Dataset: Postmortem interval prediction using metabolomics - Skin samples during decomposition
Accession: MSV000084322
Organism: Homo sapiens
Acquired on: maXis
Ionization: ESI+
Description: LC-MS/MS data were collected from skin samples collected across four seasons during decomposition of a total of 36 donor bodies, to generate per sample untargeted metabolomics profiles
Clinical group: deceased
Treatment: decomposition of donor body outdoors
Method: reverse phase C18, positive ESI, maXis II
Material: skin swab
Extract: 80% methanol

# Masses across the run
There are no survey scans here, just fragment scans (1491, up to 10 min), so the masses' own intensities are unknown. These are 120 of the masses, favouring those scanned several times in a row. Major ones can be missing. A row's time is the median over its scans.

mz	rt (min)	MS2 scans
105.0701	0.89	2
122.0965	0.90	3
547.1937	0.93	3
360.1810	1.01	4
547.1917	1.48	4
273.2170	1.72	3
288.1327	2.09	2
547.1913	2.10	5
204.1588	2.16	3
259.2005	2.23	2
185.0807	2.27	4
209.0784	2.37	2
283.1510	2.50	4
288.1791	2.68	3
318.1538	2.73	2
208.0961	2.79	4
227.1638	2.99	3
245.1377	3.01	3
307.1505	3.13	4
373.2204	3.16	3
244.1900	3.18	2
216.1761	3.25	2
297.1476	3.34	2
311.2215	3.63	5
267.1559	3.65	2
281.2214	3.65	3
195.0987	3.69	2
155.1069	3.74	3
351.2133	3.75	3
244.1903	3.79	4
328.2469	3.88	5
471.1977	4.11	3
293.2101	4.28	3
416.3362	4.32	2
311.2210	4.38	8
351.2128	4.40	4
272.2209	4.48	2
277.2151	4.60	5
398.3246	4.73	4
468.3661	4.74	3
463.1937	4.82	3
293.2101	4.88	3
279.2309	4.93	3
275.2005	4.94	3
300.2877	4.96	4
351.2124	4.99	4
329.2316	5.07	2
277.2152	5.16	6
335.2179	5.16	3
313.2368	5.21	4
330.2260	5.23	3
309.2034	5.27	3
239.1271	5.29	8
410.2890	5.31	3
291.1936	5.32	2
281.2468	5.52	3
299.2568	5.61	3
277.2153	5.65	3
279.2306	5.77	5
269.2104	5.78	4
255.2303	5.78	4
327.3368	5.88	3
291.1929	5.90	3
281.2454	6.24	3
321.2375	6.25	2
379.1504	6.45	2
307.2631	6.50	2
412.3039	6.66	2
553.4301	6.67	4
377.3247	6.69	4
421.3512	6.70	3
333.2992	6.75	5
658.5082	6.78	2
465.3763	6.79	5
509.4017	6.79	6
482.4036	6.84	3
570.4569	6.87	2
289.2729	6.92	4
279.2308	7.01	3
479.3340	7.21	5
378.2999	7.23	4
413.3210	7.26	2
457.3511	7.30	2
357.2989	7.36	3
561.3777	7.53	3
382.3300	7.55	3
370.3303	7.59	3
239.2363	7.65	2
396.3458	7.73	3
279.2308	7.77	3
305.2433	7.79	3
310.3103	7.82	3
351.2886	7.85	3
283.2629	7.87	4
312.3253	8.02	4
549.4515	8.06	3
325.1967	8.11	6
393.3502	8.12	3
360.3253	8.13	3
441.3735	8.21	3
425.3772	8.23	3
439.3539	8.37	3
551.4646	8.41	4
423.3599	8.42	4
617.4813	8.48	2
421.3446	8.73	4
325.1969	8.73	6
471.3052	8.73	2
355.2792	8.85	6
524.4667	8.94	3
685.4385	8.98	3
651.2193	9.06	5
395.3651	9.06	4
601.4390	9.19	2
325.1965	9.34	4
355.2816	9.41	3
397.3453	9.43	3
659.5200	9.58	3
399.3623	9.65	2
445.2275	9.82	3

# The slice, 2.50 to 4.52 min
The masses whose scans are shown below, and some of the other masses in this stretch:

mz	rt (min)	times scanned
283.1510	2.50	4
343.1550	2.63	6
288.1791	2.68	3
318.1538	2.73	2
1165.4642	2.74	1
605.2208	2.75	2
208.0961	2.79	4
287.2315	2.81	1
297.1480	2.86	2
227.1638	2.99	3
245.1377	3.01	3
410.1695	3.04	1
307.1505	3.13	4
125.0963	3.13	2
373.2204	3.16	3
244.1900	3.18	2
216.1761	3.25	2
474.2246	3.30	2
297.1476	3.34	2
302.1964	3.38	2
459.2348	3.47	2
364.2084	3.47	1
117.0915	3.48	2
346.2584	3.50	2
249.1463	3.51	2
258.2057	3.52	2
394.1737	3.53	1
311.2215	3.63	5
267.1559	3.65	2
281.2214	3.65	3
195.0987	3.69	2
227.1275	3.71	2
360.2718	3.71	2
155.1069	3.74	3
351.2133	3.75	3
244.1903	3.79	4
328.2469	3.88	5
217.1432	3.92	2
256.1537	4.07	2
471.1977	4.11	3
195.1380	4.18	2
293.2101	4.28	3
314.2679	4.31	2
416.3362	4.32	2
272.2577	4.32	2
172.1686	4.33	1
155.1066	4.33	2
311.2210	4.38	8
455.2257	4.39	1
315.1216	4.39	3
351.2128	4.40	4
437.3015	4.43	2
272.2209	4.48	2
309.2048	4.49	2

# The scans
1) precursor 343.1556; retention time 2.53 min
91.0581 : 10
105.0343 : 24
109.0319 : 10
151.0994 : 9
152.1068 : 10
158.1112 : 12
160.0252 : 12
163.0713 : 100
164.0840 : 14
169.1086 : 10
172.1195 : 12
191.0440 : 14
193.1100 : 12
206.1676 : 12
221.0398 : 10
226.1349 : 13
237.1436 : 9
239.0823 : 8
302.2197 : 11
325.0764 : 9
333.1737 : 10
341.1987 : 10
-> Best ion formula, uncertain: C20H23O5+. Some main peaks are unassigned, so the spectrum may be mixed.

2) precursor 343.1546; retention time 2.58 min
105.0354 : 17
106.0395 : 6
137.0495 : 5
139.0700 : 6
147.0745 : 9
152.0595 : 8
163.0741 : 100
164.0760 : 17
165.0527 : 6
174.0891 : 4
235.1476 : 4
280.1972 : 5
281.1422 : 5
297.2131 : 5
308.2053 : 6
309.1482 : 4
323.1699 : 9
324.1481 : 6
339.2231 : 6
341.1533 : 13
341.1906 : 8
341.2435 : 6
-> [M+H]+ of C20H22O5, probably Di(propylene glycol) dibenzoate, CC(COCC(C)OC(=O)c1ccccc1)OC(=O)c1ccccc1. Confidence 0.79.
Ranked candidates for C20H22O5 [M+H]+: Di(propylene glycol) dibenzoate, CC(COCC(C)OC(=O)c1ccccc1)OC(=O)c1ccccc1, p=0.79 | not listed, p=0.21
Peak formulas, by exact mass: m/z 163.0741 C10H11O2+ | m/z 235.1476 C18H19+

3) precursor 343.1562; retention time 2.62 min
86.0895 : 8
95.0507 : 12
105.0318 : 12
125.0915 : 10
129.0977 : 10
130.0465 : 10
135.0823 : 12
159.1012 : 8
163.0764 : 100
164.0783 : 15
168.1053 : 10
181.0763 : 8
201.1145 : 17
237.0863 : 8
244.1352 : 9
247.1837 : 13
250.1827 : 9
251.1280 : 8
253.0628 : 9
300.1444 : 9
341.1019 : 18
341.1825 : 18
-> [M+H]+ of C20H22O5; best candidate, uncertain: Di(propylene glycol) dibenzoate, CC(COCC(C)OC(=O)c1ccccc1)OC(=O)c1ccccc1. A better scan would help confirm this. Confidence 0.51.
Ranked candidates for C20H22O5 [M+H]+: Di(propylene glycol) dibenzoate, CC(COCC(C)OC(=O)c1ccccc1)OC(=O)c1ccccc1, p=0.51 | 2-(2-benzoyloxypropoxy)propyl benzoate, CC(COC(=O)c1ccccc1)OCC(C)OC(=O)c1ccccc1, p=0.06 | 3-(3-benzoyloxypropoxy)propyl benzoate, O=C(OCCCOCCCOC(=O)c1ccccc1)c1ccccc1, p=0.05 | not listed, p=0.38
Peak formulas, by exact mass: m/z 95.0507 C6H7O+ | m/z 105.0318 C7H5O+ | m/z 135.0823 C9H11O+ | m/z 159.1012 C8H15O3+ | m/z 163.0764 C10H11O2+ | m/z 201.1145 C10H17O4+ | m/z 251.1280 C14H19O4+

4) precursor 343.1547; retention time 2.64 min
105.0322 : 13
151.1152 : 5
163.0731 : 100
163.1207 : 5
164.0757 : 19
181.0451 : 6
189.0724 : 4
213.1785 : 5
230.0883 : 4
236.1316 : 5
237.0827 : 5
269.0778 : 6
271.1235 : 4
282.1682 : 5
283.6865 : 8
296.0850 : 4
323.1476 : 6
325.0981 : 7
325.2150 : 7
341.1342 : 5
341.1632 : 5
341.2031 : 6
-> Best ion formula, uncertain: C20H23O5+. Some main peaks are unassigned, so the spectrum may be mixed.

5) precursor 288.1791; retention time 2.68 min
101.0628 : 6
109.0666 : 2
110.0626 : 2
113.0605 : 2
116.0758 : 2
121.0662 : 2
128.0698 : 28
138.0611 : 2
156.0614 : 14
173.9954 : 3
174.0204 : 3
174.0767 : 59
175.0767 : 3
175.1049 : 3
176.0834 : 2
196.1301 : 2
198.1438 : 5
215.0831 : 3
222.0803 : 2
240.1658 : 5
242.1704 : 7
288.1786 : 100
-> C14H26NO5+; most likely C14H25NO5 as [M+H]+. No structure assigned. Confidence 0.83. Class: Carboxylic acids and derivatives. A better scan would help confirm this.
Peak formulas, by exact mass: m/z 128.0698 C6H10NO2+ | m/z 174.0767 C7H12NO4+ | m/z 175.0767 C11H11O2+ | m/z 288.1786 C14H26NO5+ precursor

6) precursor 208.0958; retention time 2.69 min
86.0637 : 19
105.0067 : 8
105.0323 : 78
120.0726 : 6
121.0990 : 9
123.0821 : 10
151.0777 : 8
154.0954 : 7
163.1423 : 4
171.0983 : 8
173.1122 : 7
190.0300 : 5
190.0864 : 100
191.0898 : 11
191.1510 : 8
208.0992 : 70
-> C11H14NO3+; most likely C11H13NO3 as [M+H]+. No structure assigned. Confidence 0.83.
Ranked candidates for C11H13NO3 [M+H]+: N-(1-hydroxy-3-oxobutan-2-yl)benzamide, CC(=O)C(CO)NC(=O)c1ccccc1, p=0.26 | 4-benzamidobutanoic acid, O=C(O)CCCNC(=O)c1ccccc1, p=0.08 | 3-benzamido-2-methylpropanoic acid, CC(CNC(=O)c1ccccc1)C(=O)O, p=0.05 | not listed, p=0.61
Peak formulas, by exact mass: m/z 105.0323 C7H5O+ | m/z 123.0821 C8H11O+ | m/z 190.0864 C11H12NO2+ | m/z 208.0992 C11H14NO3+ precursor

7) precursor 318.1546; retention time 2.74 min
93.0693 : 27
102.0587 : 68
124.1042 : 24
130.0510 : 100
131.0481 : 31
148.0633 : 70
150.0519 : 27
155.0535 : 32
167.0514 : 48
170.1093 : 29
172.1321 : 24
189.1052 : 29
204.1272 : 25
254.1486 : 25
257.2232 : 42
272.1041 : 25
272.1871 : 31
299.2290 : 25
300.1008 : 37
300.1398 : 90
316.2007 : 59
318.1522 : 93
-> Best ion formula, uncertain: C14H24NO7+. A better scan would help confirm this.

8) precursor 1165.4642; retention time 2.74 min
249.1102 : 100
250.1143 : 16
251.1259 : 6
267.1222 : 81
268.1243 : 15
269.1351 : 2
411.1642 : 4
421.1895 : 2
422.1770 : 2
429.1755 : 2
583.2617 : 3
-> Ion formula C56H77O26+; adduct and structure open. Confidence 1.00.
Peak formulas, by exact mass: m/z 249.1102 C14H17O4+ | m/z 251.1259 C14H19O4+ | m/z 267.1222 C14H19O5+

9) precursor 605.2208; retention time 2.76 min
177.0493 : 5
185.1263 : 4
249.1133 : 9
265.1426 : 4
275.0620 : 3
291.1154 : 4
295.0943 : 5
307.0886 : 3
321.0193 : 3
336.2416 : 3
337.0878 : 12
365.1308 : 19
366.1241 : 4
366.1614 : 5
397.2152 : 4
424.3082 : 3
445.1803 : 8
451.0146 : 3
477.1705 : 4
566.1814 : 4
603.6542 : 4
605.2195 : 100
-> Tentatively Lyoniresinol 9'-glucoside, COc1cc(C2c3c(cc(OC)c(O)c3OC)CC(CO)C2COC2OC(CO)C(O)C(O)C2O)cc(OC)c1O or a related isomer (C28H38O13, [M+Na]+). A better scan would help confirm this. Confidence 0.53.
Peak formulas, by exact mass: m/z 249.1133 C14H17O4+ | m/z 275.0620 C7H15O11+ | m/z 307.0886 C8H19O12+ | m/z 337.0878 C14H18NaO8+ | m/z 365.1308 C11H25O13+ | m/z 445.1803 C22H30NaO8+ | m/z 605.2195 C28H38NaO13+ precursor

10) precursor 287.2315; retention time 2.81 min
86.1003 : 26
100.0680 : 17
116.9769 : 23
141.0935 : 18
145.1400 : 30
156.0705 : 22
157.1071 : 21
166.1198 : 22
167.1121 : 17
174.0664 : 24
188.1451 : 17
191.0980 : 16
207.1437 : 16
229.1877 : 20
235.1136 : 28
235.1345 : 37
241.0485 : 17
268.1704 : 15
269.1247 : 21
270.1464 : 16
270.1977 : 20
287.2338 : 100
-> Unassigned.

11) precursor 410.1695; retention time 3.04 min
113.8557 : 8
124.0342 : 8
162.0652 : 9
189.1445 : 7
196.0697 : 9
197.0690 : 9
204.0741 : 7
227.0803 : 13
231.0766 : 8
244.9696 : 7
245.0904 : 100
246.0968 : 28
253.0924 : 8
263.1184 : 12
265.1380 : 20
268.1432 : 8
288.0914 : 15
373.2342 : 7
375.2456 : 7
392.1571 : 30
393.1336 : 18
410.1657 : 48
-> Formula C20H22F3N3O3 ([M+H]+), rings plus double bonds: 10. No structure assigned.
Peak formulas, by exact mass: m/z 189.1445 C11H19F2+ | m/z 197.0690 C12H9N2O+ | m/z 204.0741 C8H9F3N3+ | m/z 392.1571 C20H21F3N3O2+ | m/z 410.1657 C20H23F3N3O3+ precursor

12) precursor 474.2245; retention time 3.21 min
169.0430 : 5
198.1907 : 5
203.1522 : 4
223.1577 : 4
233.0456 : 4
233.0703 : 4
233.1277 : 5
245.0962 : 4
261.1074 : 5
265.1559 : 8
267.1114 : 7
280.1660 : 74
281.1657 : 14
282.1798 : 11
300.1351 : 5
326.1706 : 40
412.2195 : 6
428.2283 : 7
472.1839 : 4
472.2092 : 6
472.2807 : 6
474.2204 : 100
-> Formula candidates: C22H37NO8P+, score 0.13.

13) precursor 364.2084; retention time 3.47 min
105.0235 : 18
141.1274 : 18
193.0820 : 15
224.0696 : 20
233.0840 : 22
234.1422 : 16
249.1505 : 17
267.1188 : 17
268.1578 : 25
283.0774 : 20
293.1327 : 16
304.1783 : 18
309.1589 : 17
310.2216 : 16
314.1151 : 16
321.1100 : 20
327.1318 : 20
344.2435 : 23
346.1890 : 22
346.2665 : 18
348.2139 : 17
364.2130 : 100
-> Best ion formula, uncertain: C20H30NO5+. A better scan would help confirm this.

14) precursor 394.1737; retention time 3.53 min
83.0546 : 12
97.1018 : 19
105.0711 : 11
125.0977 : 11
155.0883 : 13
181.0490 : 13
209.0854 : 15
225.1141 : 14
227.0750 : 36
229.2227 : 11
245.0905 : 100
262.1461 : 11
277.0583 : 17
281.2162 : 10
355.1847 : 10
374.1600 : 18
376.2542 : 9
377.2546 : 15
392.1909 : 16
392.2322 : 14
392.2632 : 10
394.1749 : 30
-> By mass alone: 125.0977 C8H13O+, 97.1018 C7H13+.

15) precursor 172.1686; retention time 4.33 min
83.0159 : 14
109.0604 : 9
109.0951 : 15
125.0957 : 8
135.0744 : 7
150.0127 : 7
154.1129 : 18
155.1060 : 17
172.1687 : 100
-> Best ion formula, uncertain: C10H22NO+. A better scan would help confirm this.

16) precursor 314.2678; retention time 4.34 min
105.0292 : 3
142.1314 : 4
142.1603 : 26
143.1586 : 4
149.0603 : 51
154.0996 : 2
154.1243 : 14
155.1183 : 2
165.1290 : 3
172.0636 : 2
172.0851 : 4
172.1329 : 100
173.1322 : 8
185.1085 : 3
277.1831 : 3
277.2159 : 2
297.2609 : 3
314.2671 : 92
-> Ion formula C18H36NO3+; adduct and structure open. Confidence 0.99.
Peak formulas, by exact mass: m/z 142.1603 C9H20N+ | m/z 154.1243 C9H16NO+ | m/z 172.1329 C9H18NO2+ | m/z 314.2671 C18H36NO3+ precursor

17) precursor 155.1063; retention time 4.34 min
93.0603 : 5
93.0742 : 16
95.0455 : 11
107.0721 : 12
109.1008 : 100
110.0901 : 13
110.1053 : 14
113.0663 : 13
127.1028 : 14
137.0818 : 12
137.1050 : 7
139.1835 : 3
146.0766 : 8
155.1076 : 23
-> C9H15O2+; most likely C9H14O2 as [M+H]+. No structure assigned.

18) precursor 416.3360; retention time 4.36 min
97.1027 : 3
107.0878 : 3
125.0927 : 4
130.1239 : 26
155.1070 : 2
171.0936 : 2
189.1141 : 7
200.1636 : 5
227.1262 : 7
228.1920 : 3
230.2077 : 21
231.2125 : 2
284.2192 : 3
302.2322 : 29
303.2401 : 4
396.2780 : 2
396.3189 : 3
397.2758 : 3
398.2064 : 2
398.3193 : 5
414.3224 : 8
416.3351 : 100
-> Best ion formula, uncertain: C23H46NO5+. A better scan would help confirm this. Confidence 0.70.
Peak formulas, by exact mass: m/z 97.1027 C7H13+ | m/z 130.1239 C7H16NO+ | m/z 155.1070 C9H15O2+ | m/z 189.1141 C9H17O4+ | m/z 200.1636 C11H22NO2+ | m/z 227.1262 C12H19O4+ | m/z 284.2192 C16H30NO3+ | m/z 302.2322 C16H32NO4+ | m/z 416.3351 C23H46NO5+ precursor

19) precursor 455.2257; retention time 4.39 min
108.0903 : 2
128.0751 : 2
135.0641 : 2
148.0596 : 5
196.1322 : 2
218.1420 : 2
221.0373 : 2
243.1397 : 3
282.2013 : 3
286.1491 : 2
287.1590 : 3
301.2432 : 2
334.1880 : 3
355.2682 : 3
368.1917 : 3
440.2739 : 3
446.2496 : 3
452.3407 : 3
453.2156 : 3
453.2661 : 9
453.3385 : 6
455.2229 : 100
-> Best ion formula, uncertain: C21H36NaO9+. Another ion of the same compound would help confirm this.

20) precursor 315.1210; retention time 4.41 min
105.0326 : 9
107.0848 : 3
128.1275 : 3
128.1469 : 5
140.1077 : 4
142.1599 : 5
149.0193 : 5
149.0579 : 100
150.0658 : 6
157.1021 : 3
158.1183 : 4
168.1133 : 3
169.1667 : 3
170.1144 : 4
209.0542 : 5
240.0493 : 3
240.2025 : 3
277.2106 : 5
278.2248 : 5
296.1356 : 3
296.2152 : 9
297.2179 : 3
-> Best ion formula, uncertain: C18H19O5+. Some main peaks are unassigned, so the spectrum may be mixed.

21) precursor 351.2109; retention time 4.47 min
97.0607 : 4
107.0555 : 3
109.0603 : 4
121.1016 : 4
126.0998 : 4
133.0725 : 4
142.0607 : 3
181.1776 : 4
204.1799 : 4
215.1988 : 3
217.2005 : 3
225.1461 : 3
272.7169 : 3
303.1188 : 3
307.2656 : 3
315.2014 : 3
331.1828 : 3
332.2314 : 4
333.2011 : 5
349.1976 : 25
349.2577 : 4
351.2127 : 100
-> Best ion formula, uncertain: C18H32NaO5+. Another ion of the same compound would help confirm this.

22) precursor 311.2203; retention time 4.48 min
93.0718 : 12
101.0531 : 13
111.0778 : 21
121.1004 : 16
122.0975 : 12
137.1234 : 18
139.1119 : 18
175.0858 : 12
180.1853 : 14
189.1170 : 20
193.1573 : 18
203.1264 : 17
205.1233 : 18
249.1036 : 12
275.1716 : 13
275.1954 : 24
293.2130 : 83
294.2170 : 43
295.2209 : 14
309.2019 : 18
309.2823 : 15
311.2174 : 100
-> Losses from the precursor: H2O to 293.2130. By mass alone: 122.0975 C8H12N+.

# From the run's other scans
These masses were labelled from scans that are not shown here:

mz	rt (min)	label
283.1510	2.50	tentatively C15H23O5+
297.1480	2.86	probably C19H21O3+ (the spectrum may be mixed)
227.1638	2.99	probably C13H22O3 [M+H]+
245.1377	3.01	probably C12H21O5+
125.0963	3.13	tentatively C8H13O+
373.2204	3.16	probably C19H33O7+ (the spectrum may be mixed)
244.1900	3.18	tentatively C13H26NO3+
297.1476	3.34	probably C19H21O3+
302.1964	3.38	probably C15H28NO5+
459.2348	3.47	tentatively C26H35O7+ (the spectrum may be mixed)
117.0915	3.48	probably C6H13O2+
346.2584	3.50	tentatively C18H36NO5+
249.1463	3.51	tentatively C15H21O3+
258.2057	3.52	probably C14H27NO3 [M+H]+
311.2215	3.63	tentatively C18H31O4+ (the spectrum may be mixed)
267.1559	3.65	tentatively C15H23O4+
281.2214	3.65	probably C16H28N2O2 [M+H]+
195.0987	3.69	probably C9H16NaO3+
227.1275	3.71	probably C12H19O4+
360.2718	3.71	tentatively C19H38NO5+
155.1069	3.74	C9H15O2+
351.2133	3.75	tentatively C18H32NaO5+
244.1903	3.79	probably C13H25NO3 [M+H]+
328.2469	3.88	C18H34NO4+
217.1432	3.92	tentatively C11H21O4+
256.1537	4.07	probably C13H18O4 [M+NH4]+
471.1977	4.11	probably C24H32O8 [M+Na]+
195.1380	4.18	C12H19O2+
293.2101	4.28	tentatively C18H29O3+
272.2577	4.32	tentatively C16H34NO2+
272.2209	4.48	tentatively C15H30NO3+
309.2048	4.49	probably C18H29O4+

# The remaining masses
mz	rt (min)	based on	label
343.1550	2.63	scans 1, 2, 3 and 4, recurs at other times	likely Di(propylene glycol) dibenzoate, C20H22O5 [M+H]+, usually a lab contaminant (perhaps background, or a peak's tail)
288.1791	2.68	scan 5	probably C14H25NO5 [M+H]+
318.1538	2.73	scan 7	tentatively C14H24NO7+
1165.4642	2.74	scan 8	C56H77O26+
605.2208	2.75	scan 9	tentatively Lyoniresinol 9'-glucoside or an isomer, C28H38O13 [M+Na]+
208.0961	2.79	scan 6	probably C11H13NO3 [M+H]+
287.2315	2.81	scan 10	not assigned
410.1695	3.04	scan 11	probably C20H22F3N3O3 [M+H]+
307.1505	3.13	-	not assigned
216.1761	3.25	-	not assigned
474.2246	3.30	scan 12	not assigned
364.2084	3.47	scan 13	tentatively C20H30NO5+
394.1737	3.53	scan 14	not assigned
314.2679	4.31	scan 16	C18H36NO3+
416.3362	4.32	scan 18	tentatively C23H46NO5+
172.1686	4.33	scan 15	tentatively C10H22NO+
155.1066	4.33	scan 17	probably C9H14O2 [M+H]+
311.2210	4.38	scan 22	not assigned
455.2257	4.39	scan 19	tentatively C21H36NaO9+
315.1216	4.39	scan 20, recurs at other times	tentatively C18H19O5+ (the spectrum may be mixed) (perhaps background, or a peak's tail)
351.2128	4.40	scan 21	tentatively C18H32NaO5+
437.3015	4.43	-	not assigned